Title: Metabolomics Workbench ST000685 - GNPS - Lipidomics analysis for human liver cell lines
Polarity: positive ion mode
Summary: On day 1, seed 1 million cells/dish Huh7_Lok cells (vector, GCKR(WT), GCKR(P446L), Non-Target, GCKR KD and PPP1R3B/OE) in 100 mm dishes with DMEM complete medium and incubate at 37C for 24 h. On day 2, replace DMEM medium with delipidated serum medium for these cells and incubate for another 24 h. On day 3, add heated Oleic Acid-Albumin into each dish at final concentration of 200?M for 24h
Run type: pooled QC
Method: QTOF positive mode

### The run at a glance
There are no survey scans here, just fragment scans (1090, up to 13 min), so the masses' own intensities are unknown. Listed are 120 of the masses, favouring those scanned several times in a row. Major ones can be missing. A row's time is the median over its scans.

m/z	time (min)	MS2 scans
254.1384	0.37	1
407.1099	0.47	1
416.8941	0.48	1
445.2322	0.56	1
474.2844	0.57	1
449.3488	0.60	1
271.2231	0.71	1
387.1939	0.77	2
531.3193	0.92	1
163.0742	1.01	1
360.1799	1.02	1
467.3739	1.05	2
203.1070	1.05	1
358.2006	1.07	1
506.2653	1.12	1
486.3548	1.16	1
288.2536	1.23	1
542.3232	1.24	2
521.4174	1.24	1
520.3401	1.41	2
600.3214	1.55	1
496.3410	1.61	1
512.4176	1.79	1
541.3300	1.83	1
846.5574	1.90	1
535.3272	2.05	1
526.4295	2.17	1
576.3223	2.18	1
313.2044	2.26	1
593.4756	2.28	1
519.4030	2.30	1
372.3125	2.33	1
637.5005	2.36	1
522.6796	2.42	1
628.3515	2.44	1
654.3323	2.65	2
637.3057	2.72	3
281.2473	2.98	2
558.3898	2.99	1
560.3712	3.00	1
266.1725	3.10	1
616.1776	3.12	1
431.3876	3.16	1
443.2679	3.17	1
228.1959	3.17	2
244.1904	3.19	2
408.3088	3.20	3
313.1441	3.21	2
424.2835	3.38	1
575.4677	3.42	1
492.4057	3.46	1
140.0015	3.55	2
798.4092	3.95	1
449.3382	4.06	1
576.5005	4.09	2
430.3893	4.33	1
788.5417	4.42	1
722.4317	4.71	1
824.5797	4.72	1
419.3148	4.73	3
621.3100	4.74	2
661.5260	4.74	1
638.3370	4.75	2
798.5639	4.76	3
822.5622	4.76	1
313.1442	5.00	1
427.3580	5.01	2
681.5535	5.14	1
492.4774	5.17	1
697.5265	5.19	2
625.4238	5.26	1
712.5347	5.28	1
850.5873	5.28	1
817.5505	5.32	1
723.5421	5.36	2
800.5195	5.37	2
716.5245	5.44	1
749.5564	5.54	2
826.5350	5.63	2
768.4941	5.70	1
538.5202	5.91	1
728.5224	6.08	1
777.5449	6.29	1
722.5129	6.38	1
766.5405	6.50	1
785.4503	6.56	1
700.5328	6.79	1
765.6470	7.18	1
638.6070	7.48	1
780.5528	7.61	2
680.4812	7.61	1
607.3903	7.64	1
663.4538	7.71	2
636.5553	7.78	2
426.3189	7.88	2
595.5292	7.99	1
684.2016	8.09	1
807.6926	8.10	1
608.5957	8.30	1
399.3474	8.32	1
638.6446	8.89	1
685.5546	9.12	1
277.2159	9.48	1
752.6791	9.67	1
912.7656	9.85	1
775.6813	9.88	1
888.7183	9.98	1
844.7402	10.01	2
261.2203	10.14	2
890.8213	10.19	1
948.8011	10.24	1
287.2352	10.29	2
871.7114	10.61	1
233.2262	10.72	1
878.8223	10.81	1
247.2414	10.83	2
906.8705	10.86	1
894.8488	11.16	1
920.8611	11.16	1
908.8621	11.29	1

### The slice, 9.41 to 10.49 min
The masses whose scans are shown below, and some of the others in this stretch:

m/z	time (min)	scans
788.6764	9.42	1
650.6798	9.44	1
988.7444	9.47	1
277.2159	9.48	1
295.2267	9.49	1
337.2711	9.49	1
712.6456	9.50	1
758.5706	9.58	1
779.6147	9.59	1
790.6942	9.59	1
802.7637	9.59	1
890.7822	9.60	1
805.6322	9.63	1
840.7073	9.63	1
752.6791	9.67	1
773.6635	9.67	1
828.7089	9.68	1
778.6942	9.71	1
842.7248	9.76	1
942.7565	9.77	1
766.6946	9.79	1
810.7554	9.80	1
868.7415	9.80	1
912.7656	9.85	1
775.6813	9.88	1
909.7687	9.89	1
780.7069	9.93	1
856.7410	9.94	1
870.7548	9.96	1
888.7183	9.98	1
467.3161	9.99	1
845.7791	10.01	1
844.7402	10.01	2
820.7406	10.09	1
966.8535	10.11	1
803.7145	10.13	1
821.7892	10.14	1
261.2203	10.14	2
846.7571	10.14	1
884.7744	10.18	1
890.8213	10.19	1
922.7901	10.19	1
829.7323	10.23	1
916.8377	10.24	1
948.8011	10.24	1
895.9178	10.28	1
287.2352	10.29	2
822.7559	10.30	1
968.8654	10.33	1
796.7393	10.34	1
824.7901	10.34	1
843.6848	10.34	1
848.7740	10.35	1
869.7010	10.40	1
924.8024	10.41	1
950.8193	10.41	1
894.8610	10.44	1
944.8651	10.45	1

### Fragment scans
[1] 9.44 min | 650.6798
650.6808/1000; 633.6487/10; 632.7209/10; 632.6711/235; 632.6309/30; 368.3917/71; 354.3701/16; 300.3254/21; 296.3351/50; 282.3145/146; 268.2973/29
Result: C43H88NO2+; most likely C43H87NO2 as [M+H]+. No structure assigned. Class: Sphingolipids.
Ranked candidates for C43H87NO2 [M+H]+:
  0.08 CCCCCCCCCCCCCCCCCCCCCCCC(=O)NC(CC)C(O)CCCCCCCCCCCCCCC (in silico)
  0.07 CCCCCCCCCCCCCCCCCCCCCCCC(=O)NC(C)C(O)CCCCCCCCCCCCCCCC (in silico)
  0.85 none of these
Annotated peaks:
  268.2973 C18H38N+
  282.3145 C19H40N+
  300.3254 C19H42NO+
  354.3701 C23H48NO+
  632.6711 C43H86NO+ (H2O lost)
  633.6487 C43H85O2+ (NH3 lost)
  650.6808 precursor

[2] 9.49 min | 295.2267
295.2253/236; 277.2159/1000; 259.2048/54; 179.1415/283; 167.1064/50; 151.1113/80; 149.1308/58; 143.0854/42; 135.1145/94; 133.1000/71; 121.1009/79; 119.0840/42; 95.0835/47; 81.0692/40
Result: Ion formula C18H31O3+; adduct and structure open.
Annotated peaks:
  81.0692 C6H9+
  121.1009 C9H13+ (C9H18O3 lost)
  133.1000 C10H13+ (C8H18O3 lost)
  143.0854 C11H11+
  151.1113 C10H15O+ (C8H16O2 lost)
  167.1064 C10H15O2+ (C8H16O lost)
  179.1415 C12H19O+ (C6H12O2 lost)
  259.2048 C18H27O+ (2 H2O lost)
  277.2159 C18H29O2+ (H2O lost)
  295.2253 precursor

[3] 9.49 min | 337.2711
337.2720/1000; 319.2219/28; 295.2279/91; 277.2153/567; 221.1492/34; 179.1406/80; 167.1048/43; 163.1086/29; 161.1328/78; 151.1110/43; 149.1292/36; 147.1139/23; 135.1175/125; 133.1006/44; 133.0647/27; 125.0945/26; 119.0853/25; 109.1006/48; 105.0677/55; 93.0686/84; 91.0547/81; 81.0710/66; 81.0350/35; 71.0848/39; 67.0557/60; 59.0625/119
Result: Probably FA 21:3;O, C21H36O3, as [M+H]+.
Annotated peaks:
  71.0848 C5H11+
  91.0547 C7H7+
  93.0686 C7H9+
  109.1006 C8H13+
  119.0853 C9H11+
  133.0647 C9H9O+
  133.1006 C10H13+
  135.1175 C10H15+
  151.1110 C10H15O+ (C11H22O2 lost)
  161.1328 C12H17+ (C9H20O3 lost)
  277.2153 C18H29O2+ (C3H8O lost)
  295.2279 C18H31O3+ (C3H6 lost)
  337.2720 precursor

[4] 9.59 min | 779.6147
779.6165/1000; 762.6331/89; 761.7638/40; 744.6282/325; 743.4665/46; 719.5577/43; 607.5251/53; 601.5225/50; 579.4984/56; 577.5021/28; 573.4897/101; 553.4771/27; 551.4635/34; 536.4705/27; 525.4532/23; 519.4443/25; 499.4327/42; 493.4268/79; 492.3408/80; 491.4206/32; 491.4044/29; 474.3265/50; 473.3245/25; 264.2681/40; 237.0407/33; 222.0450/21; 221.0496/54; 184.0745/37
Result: Best ion formula, uncertain: C48H84NaO6+.
Annotated peaks:
  491.4044 C29H56NaO4+
  493.4268 C31H57O4+
  499.4327 C30H59O5+
  525.4532 C32H61O5+
  553.4771 C32H66NaO5+
  573.4897 C37H65O4+
  719.5577 C45H76NaO5+ (C3H8O lost)
  779.6165 precursor

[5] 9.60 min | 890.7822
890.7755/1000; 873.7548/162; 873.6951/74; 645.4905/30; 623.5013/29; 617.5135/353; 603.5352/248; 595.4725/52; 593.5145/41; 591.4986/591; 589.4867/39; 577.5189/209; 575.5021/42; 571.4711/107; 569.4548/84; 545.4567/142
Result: C55H104NO7+; most likely C55H100O7 as [M+NH4]+. No structure assigned. Class: Glycerolipids.
Annotated peaks:
  545.4567 C35H61O4+
  575.5021 C37H67O4+
  577.5189 C37H69O4+
  591.4986 C37H67O5+
  593.5145 C37H69O5+
  603.5352 C39H71O4+
  617.5135 C39H69O5+
  873.7548 C55H101O7+ (NH3 lost)
  890.7755 precursor

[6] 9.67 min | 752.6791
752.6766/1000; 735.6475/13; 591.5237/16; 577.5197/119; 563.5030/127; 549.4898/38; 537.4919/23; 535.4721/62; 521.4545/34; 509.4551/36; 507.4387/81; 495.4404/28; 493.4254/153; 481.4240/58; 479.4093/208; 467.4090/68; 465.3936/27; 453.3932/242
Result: Level 3: TG 43:1 | C46H86O6 | [M+NH4]+.
Annotated peaks:
  453.3932 C28H53O4+
  465.3936 C29H53O4+
  467.4090 C29H55O4+
  479.4093 C30H55O4+
  481.4240 C30H57O4+
  493.4254 C31H57O4+
  495.4404 C31H59O4+
  507.4387 C32H59O4+
  509.4551 C32H61O4+
  521.4545 C33H61O4+
  535.4721 C34H63O4+
  549.4898 C35H65O4+
  563.5030 C36H67O4+ (C10H23NO2 lost)
  577.5197 C37H69O4+ (C9H21NO2 lost)
  735.6475 C46H87O6+ (NH3 lost)
  752.6766 precursor

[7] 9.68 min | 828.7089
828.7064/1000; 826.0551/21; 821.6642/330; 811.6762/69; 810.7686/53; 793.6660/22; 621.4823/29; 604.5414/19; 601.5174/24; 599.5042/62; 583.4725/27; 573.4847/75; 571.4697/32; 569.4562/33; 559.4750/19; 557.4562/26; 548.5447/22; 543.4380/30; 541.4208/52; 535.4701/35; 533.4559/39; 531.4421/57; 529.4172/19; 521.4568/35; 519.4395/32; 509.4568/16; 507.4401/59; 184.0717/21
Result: Best ion formula, uncertain: C52H94NO6+.
Annotated peaks:
  507.4401 C32H59O4+
  509.4568 C32H61O4+
  519.4395 C33H59O4+
  521.4568 C33H61O4+
  531.4421 C34H59O4+
  533.4559 C34H61O4+
  535.4701 C34H63O4+
  541.4208 C35H57O4+
  543.4380 C35H59O4+
  557.4562 C36H61O4+
  569.4562 C37H61O4+
  571.4697 C37H63O4+
  573.4847 C37H65O4+
  583.4725 C38H63O4+
  599.5042 C39H67O4+
  601.5174 C39H69O4+
  793.6660 C52H89O5+ (H2O + NH3 lost)
  811.6762 C52H91O6+ (NH3 lost)
  828.7064 precursor

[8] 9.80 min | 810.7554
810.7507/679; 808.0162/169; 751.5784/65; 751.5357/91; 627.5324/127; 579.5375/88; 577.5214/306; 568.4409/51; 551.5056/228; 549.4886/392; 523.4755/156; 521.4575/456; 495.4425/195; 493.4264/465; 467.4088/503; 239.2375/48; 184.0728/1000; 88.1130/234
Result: The ion is best explained as C50H100NO6+.
Annotated peaks:
  239.2375 C16H31O+
  467.4088 C29H55O4+
  495.4425 C31H59O4+
  551.5056 C35H67O4+
  810.7507 precursor

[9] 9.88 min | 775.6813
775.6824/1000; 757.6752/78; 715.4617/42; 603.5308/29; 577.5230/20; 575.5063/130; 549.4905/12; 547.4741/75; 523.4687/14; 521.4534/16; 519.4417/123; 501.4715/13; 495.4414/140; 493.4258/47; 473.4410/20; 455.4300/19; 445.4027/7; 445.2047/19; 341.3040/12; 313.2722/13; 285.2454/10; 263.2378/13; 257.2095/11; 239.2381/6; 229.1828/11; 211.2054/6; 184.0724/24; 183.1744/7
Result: C49H91O6+; most likely C49H90O6 as [M+H]+. No structure assigned. Class: Glycerolipids.
Annotated peaks:
  183.1744 C12H23O+
  211.2054 C14H27O+
  257.2095 C15H29O3+
  263.2378 C18H31O+
  313.2722 C19H37O3+
  341.3040 C21H41O3+
  445.4027 C30H53O2+
  493.4258 C31H57O4+
  495.4414 C31H59O4+
  519.4417 C33H59O4+
  521.4534 C33H61O4+
  523.4687 C33H63O4+
  547.4741 C35H63O4+
  603.5308 C39H71O4+ (C10H20O2 lost)
  775.6824 precursor

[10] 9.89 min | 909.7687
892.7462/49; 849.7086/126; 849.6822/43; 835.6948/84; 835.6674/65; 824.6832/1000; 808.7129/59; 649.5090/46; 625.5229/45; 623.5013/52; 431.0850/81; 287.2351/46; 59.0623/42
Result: Best ion formula, uncertain: C57H101N2O6+. Another ion of the same compound would help confirm this.
Annotated peaks:
  287.2351 C20H31O+
  649.5090 C38H69N2O6+
  808.7129 C53H94NO4+ (C4H7NO2 lost)
  824.6832 C53H92O6+•
  835.6948 C53H91N2O5+ (C4H10O lost)
  849.7086 C54H93N2O5+ (C3H8O lost)

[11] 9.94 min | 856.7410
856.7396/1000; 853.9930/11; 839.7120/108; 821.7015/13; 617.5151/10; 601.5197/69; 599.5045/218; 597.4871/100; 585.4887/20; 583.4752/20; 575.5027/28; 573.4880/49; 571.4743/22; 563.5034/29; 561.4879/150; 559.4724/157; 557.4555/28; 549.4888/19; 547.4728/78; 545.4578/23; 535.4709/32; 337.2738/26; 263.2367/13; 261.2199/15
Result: triacylglycerol; TG 51:5; C54H94O6; [M+NH4]+. Sum composition; the individual chains are not resolved.
Annotated peaks:
  261.2199 C18H29O+
  263.2367 C18H31O+
  337.2738 C21H37O3+
  535.4709 C34H63O4+
  545.4578 C35H61O4+
  547.4728 C35H63O4+
  557.4555 C36H61O4+
  559.4724 C36H63O4+
  561.4879 C36H65O4+
  563.5034 C36H67O4+
  571.4743 C37H63O4+
  573.4880 C37H65O4+
  575.5027 C37H67O4+
  585.4887 C38H65O4+
  597.4871 C39H65O4+
  599.5045 C39H67O4+
  601.5197 C39H69O4+
  617.5151 C39H69O5+
  821.7015 C54H93O5+ (H2O + NH3 lost)
  839.7120 C54H95O6+ (NH3 lost)
  856.7396 precursor

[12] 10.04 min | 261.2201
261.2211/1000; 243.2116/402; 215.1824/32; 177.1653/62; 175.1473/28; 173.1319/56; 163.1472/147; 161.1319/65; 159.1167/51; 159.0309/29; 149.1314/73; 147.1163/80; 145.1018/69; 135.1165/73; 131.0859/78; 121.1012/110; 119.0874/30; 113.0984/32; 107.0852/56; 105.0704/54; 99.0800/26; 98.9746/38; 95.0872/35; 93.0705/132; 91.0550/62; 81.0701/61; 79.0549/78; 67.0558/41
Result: Ion formula C18H29O+; adduct and structure open.
Annotated peaks:
  79.0549 C6H7+ (C12H22O lost)
  81.0701 C6H9+ (C12H20O lost)
  91.0550 C7H7+ (C11H22O lost)
  93.0705 C7H9+ (C11H20O lost)
  99.0800 C6H11O+ (C12H18 lost)
  105.0704 C8H9+ (C10H20O lost)
  107.0852 C8H11+ (C10H18O lost)
  121.1012 C9H13+ (C9H16O lost)
  131.0859 C10H11+ (C8H18O lost)
  135.1165 C10H15+ (C8H14O lost)
  145.1018 C11H13+ (C7H16O lost)
  147.1163 C11H15+ (C7H14O lost)
  149.1314 C11H17+ (C7H12O lost)
  159.1167 C12H15+ (C6H14O lost)
  161.1319 C12H17+ (C6H12O lost)
  163.1472 C12H19+ (C6H10O lost)
  173.1319 C13H17+ (C5H12O lost)
  175.1473 C13H19+ (C5H10O lost)
  243.2116 C18H27+ (H2O lost)
  261.2211 precursor

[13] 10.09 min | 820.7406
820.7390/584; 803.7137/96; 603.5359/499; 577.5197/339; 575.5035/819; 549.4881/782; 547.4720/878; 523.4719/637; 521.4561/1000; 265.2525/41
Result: triacylglycerol; TG 48:2; C51H94O6; [M+NH4]+.
Annotated peaks:
  265.2525 C18H33O+
  521.4561 C33H61O4+
  523.4719 C33H63O4+
  547.4720 C35H63O4+
  549.4881 C35H65O4+
  575.5035 C37H67O4+
  577.5197 C37H69O4+
  603.5359 C39H71O4+
  803.7137 C51H95O6+ (NH3 lost)
  820.7390 precursor

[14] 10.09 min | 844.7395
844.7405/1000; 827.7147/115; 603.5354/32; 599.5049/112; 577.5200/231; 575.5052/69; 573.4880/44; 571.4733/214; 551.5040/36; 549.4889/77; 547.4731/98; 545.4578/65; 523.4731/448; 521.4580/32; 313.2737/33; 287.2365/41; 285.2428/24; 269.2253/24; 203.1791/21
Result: Ion formula C53H98NO6+; adduct and structure open. Class: Glycerolipids.
Annotated peaks:
  203.1791 C15H23+
  269.2253 C20H29+
  285.2428 C17H33O3+
  287.2365 C20H31O+
  313.2737 C19H37O3+
  521.4580 C33H61O4+
  545.4578 C35H61O4+
  547.4731 C35H63O4+
  549.4889 C35H65O4+
  551.5040 C35H67O4+
  571.4733 C37H63O4+
  573.4880 C37H65O4+
  575.5052 C37H67O4+
  577.5200 C37H69O4+
  599.5049 C39H67O4+
  603.5354 C39H71O4+
  827.7147 C53H95O6+ (NH3 lost)
  844.7405 precursor

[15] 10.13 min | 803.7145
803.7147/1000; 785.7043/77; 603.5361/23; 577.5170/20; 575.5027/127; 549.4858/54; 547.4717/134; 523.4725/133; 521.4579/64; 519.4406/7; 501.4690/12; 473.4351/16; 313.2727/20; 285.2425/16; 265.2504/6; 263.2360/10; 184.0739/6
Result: Appears at about the same time as scan 13, and together they fit one molecule, C51H94O6, as [M+NH4]+ there and [M+H]+ here. That would make the ion C51H95O6+.
Annotated peaks:
  263.2360 C18H31O+
  265.2504 C18H33O+
  285.2425 C17H33O3+
  313.2727 C19H37O3+
  473.4351 C32H57O2+
  519.4406 C33H59O4+
  521.4579 C33H61O4+
  523.4725 C33H63O4+
  547.4717 C35H63O4+
  549.4858 C35H65O4+
  575.5027 C37H67O4+
  577.5170 C37H69O4+
  603.5361 C39H71O4+
  785.7043 C51H93O5+ (H2O lost)
  803.7147 precursor

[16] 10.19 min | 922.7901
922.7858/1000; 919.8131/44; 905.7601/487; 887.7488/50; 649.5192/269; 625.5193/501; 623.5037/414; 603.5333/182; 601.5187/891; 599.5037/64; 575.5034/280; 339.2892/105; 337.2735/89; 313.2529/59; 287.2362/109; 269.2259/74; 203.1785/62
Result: Lipid: TG 56:7 (C59H100O6, [M+NH4]+).
Annotated peaks:
  203.1785 C15H23+
  269.2259 C20H29+
  287.2362 C20H31O+
  313.2529 C22H33O+
  337.2735 C21H37O3+
  339.2892 C21H39O3+
  575.5034 C37H67O4+
  599.5037 C39H67O4+
  601.5187 C39H69O4+
  603.5333 C39H71O4+
  623.5037 C41H67O4+
  625.5193 C41H69O4+
  649.5192 C43H69O4+
  887.7488 C59H99O5+ (H2O + NH3 lost)
  905.7601 C59H101O6+ (NH3 lost)
  922.7858 precursor

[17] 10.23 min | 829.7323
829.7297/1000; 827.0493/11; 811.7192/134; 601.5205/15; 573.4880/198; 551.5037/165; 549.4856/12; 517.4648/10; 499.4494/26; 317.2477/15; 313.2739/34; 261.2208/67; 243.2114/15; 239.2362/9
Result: C53H97O6+; most likely C53H96O6 as [M+H]+. No structure assigned. Class: Glycerolipids.
Annotated peaks:
  239.2362 C16H31O+
  243.2114 C18H27+
  261.2208 C18H29O+
  313.2739 C19H37O3+
  317.2477 C21H33O2+
  499.4494 C34H59O2+
  549.4856 C35H65O4+
  551.5037 C35H67O4+
  573.4880 C37H65O4+
  601.5205 C39H69O4+
  811.7192 C53H95O5+ (H2O lost)
  829.7297 precursor

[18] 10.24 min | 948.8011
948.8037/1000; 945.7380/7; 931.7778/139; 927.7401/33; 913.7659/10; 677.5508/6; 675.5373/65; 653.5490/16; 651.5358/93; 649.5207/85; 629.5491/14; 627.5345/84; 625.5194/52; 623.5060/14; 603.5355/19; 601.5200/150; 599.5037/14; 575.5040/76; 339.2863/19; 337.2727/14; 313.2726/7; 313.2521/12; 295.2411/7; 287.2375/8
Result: Ion formula C61H106NO6+; adduct and structure open. Class: Glycerolipids.
Annotated peaks:
  287.2375 C20H31O+
  295.2411 C22H31+
  313.2521 C22H33O+
  313.2726 C19H37O3+
  337.2727 C21H37O3+
  339.2863 C21H39O3+
  575.5040 C37H67O4+
  599.5037 C39H67O4+
  603.5355 C39H71O4+
  623.5060 C41H67O4+
  625.5194 C41H69O4+
  627.5345 C41H71O4+
  629.5491 C41H73O4+
  649.5207 C43H69O4+
  651.5358 C43H71O4+
  653.5490 C43H73O4+
  675.5373 C45H71O4+
  677.5508 C45H73O4+
  913.7659 C61H101O5+ (H2O + NH3 lost)
  931.7778 C61H103O6+ (NH3 lost)
  948.8037 precursor

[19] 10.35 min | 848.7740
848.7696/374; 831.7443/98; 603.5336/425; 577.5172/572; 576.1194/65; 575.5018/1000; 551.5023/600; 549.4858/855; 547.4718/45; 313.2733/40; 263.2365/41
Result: Lipid: TG 50:2 (C53H98O6, [M+NH4]+).
Annotated peaks:
  263.2365 C18H31O+
  313.2733 C19H37O3+
  547.4718 C35H63O4+
  549.4858 C35H65O4+
  551.5023 C35H67O4+
  575.5018 C37H67O4+
  577.5172 C37H69O4+
  603.5336 C39H71O4+
  831.7443 C53H99O6+ (NH3 lost)
  848.7696 precursor

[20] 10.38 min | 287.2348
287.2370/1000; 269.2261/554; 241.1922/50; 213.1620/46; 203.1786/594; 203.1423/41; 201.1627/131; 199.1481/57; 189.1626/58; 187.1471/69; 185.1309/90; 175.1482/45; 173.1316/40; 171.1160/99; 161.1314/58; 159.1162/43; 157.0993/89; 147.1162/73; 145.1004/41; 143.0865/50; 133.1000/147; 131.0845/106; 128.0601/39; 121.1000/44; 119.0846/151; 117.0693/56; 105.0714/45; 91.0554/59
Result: Ion formula C20H31O+; adduct and structure open.
Annotated peaks:
  117.0693 C9H9+ (C11H22O lost)
  119.0846 C9H11+ (C11H20O lost)
  121.1000 C9H13+ (C11H18O lost)
  131.0845 C10H11+ (C10H20O lost)
  133.1000 C10H13+ (C10H18O lost)
  145.1004 C11H13+ (C9H18O lost)
  147.1162 C11H15+ (C9H16O lost)
  159.1162 C12H15+ (C8H16O lost)
  161.1314 C12H17+ (C8H14O lost)
  171.1160 C13H15+ (C7H16O lost)
  173.1316 C13H17+ (C7H14O lost)
  175.1482 C13H19+ (C7H12O lost)
  185.1309 C14H17+ (C6H14O lost)
  187.1471 C14H19+ (C6H12O lost)
  189.1626 C14H21+ (C6H10O lost)
  199.1481 C15H19+ (C5H12O lost)
  201.1627 C15H21+ (C5H10O lost)
  203.1423 C14H19O+ (C6H12 lost)
  203.1786 C15H23+ (C5H8O lost)
  213.1620 C16H21+ (C4H10O lost)
  269.2261 C20H29+ (H2O lost)
  287.2370 precursor

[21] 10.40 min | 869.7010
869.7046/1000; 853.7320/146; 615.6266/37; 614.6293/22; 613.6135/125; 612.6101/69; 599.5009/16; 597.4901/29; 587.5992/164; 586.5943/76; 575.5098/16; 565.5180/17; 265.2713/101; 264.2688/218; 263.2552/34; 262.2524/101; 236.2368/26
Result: Comes out with scan 19, and the two masses fit one molecule, C53H98O6, as [M+NH4]+ there and [M+K]+ here. That would make the ion C53H98KO6+.

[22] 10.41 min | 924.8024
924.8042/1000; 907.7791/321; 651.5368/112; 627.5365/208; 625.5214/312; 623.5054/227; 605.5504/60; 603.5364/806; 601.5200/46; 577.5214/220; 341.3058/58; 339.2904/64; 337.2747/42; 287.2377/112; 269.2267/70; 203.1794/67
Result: Ion formula C59H106NO6+; adduct and structure open. Class: Glycerolipids.
Annotated peaks:
  203.1794 C15H23+
  269.2267 C20H29+
  287.2377 C20H31O+
  337.2747 C21H37O3+
  339.2904 C21H39O3+
  341.3058 C21H41O3+
  601.5200 C39H69O4+
  605.5504 C39H73O4+
  623.5054 C41H67O4+
  625.5214 C41H69O4+
  627.5365 C41H71O4+
  651.5368 C43H71O4+
  924.8042 precursor

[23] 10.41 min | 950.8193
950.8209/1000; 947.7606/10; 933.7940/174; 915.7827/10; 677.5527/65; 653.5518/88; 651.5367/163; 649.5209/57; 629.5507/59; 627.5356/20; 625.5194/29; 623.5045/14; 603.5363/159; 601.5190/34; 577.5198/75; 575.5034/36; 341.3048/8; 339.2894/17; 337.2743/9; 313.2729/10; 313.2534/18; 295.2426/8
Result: Ion formula C61H108NO6+; adduct and structure open. Class: Glycerolipids.
Annotated peaks:
  295.2426 C22H31+
  313.2534 C22H33O+
  313.2729 C19H37O3+
  337.2743 C21H37O3+
  339.2894 C21H39O3+
  341.3048 C21H41O3+
  575.5034 C37H67O4+
  577.5198 C37H69O4+
  601.5190 C39H69O4+
  623.5045 C41H67O4+
  625.5194 C41H69O4+
  627.5356 C41H71O4+
  629.5507 C41H73O4+
  649.5209 C43H69O4+
  651.5367 C43H71O4+
  653.5518 C43H73O4+
  677.5527 C45H73O4+
  915.7827 C61H103O5+ (H2O + NH3 lost)
  933.7940 C61H105O6+ (NH3 lost)
  950.8209 precursor

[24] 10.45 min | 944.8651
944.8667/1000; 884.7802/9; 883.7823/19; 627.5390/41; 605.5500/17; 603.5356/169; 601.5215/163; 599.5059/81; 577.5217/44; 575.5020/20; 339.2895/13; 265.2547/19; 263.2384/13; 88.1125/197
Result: Ion formula C60H114NO6+; adduct and structure open. Class: Glycerolipids.
Annotated peaks:
  339.2895 C21H39O3+
  575.5020 C37H67O4+
  601.5215 C39H69O4+
  603.5356 C39H71O4+
  605.5500 C39H73O4+
  944.8667 precursor

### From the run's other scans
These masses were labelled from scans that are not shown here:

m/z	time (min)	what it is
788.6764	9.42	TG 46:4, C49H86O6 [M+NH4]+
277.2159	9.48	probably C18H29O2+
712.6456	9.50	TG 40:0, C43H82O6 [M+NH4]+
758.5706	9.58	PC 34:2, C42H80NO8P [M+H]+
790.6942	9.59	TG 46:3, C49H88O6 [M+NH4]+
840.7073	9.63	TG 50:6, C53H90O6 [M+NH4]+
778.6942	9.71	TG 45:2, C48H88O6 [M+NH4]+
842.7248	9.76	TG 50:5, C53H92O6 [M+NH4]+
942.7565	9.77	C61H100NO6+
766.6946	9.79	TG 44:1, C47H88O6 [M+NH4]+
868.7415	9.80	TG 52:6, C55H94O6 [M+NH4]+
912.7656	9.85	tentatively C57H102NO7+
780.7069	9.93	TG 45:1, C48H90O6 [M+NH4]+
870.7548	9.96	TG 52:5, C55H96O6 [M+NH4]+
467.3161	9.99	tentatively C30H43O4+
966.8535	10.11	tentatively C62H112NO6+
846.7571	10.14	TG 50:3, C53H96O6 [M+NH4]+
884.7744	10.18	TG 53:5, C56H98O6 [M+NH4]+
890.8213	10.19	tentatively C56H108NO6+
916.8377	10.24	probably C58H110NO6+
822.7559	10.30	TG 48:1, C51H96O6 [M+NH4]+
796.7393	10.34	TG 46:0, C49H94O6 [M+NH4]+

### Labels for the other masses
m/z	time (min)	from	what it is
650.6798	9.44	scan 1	probably C43H87NO2 [M+H]+
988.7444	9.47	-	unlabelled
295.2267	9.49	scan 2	C18H31O3+
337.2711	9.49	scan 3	likely FA 21:3;O, C21H36O3 [M+H]+
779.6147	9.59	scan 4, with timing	tentatively C48H84NaO6+, though it may just be [M+2Na-H]+ of the molecule that gives 752.6791 (TG 43:1)
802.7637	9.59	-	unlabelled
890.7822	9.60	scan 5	probably C55H100O7 [M+NH4]+
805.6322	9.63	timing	probably [M+2Na-H]+ of the molecule that gives 778.6942 (TG 45:2)
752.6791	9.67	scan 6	TG 43:1, C46H86O6 [M+NH4]+
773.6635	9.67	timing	probably [M+H]+ of the molecule that gives 790.6942 (TG 46:3)
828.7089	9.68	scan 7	tentatively C52H94NO6+
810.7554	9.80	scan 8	C50H100NO6+
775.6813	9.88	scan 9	probably C49H90O6 [M+H]+
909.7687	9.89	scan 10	tentatively C57H101N2O6+
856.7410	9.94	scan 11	TG 51:5, C54H94O6 [M+NH4]+
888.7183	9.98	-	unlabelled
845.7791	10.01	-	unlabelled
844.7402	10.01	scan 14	C53H98NO6+
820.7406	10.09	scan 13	TG 48:2, C51H94O6 [M+NH4]+
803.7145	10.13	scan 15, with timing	probably [M+H]+ of the molecule that gives 820.7406 (TG 48:2)
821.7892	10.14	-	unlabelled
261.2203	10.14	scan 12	C18H29O+
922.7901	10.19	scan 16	TG 56:7, C59H100O6 [M+NH4]+
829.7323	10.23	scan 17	probably C53H96O6 [M+H]+
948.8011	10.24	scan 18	C61H106NO6+
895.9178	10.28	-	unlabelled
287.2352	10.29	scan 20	C20H31O+
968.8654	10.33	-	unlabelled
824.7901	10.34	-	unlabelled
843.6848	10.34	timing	probably [M+K]+ of the molecule that gives 822.7559 (TG 48:1)
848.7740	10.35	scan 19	TG 50:2, C53H98O6 [M+NH4]+
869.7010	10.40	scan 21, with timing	probably [M+K]+ of the molecule that gives 848.7740 (TG 50:2)
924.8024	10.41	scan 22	C59H106NO6+
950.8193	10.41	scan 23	C61H108NO6+
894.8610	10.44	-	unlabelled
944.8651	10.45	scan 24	C60H114NO6+

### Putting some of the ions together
- At 9.59 min, 2 masses probably come from one molecule, TG 46:3 (C49H88O6): 790.6942 [M+NH4]+ and 773.6635 [M+H]+.
- At 9.71 min, 2 masses probably come from one molecule, TG 45:2 (C48H88O6): 778.6942 [M+NH4]+ and 805.6322 [M+2Na-H]+.
- At 10.09 min, 2 masses probably come from one molecule, TG 48:2 (C51H94O6): 820.7406 [M+NH4]+ and 803.7145 [M+H]+.
- At 10.30 min, 2 masses probably come from one molecule, TG 48:1 (C51H96O6): 822.7559 [M+NH4]+ and 843.6848 [M+K]+.
- At 10.35 min, 2 masses probably come from one molecule, TG 50:2 (C53H98O6): 848.7740 [M+NH4]+ and 869.7010 [M+K]+.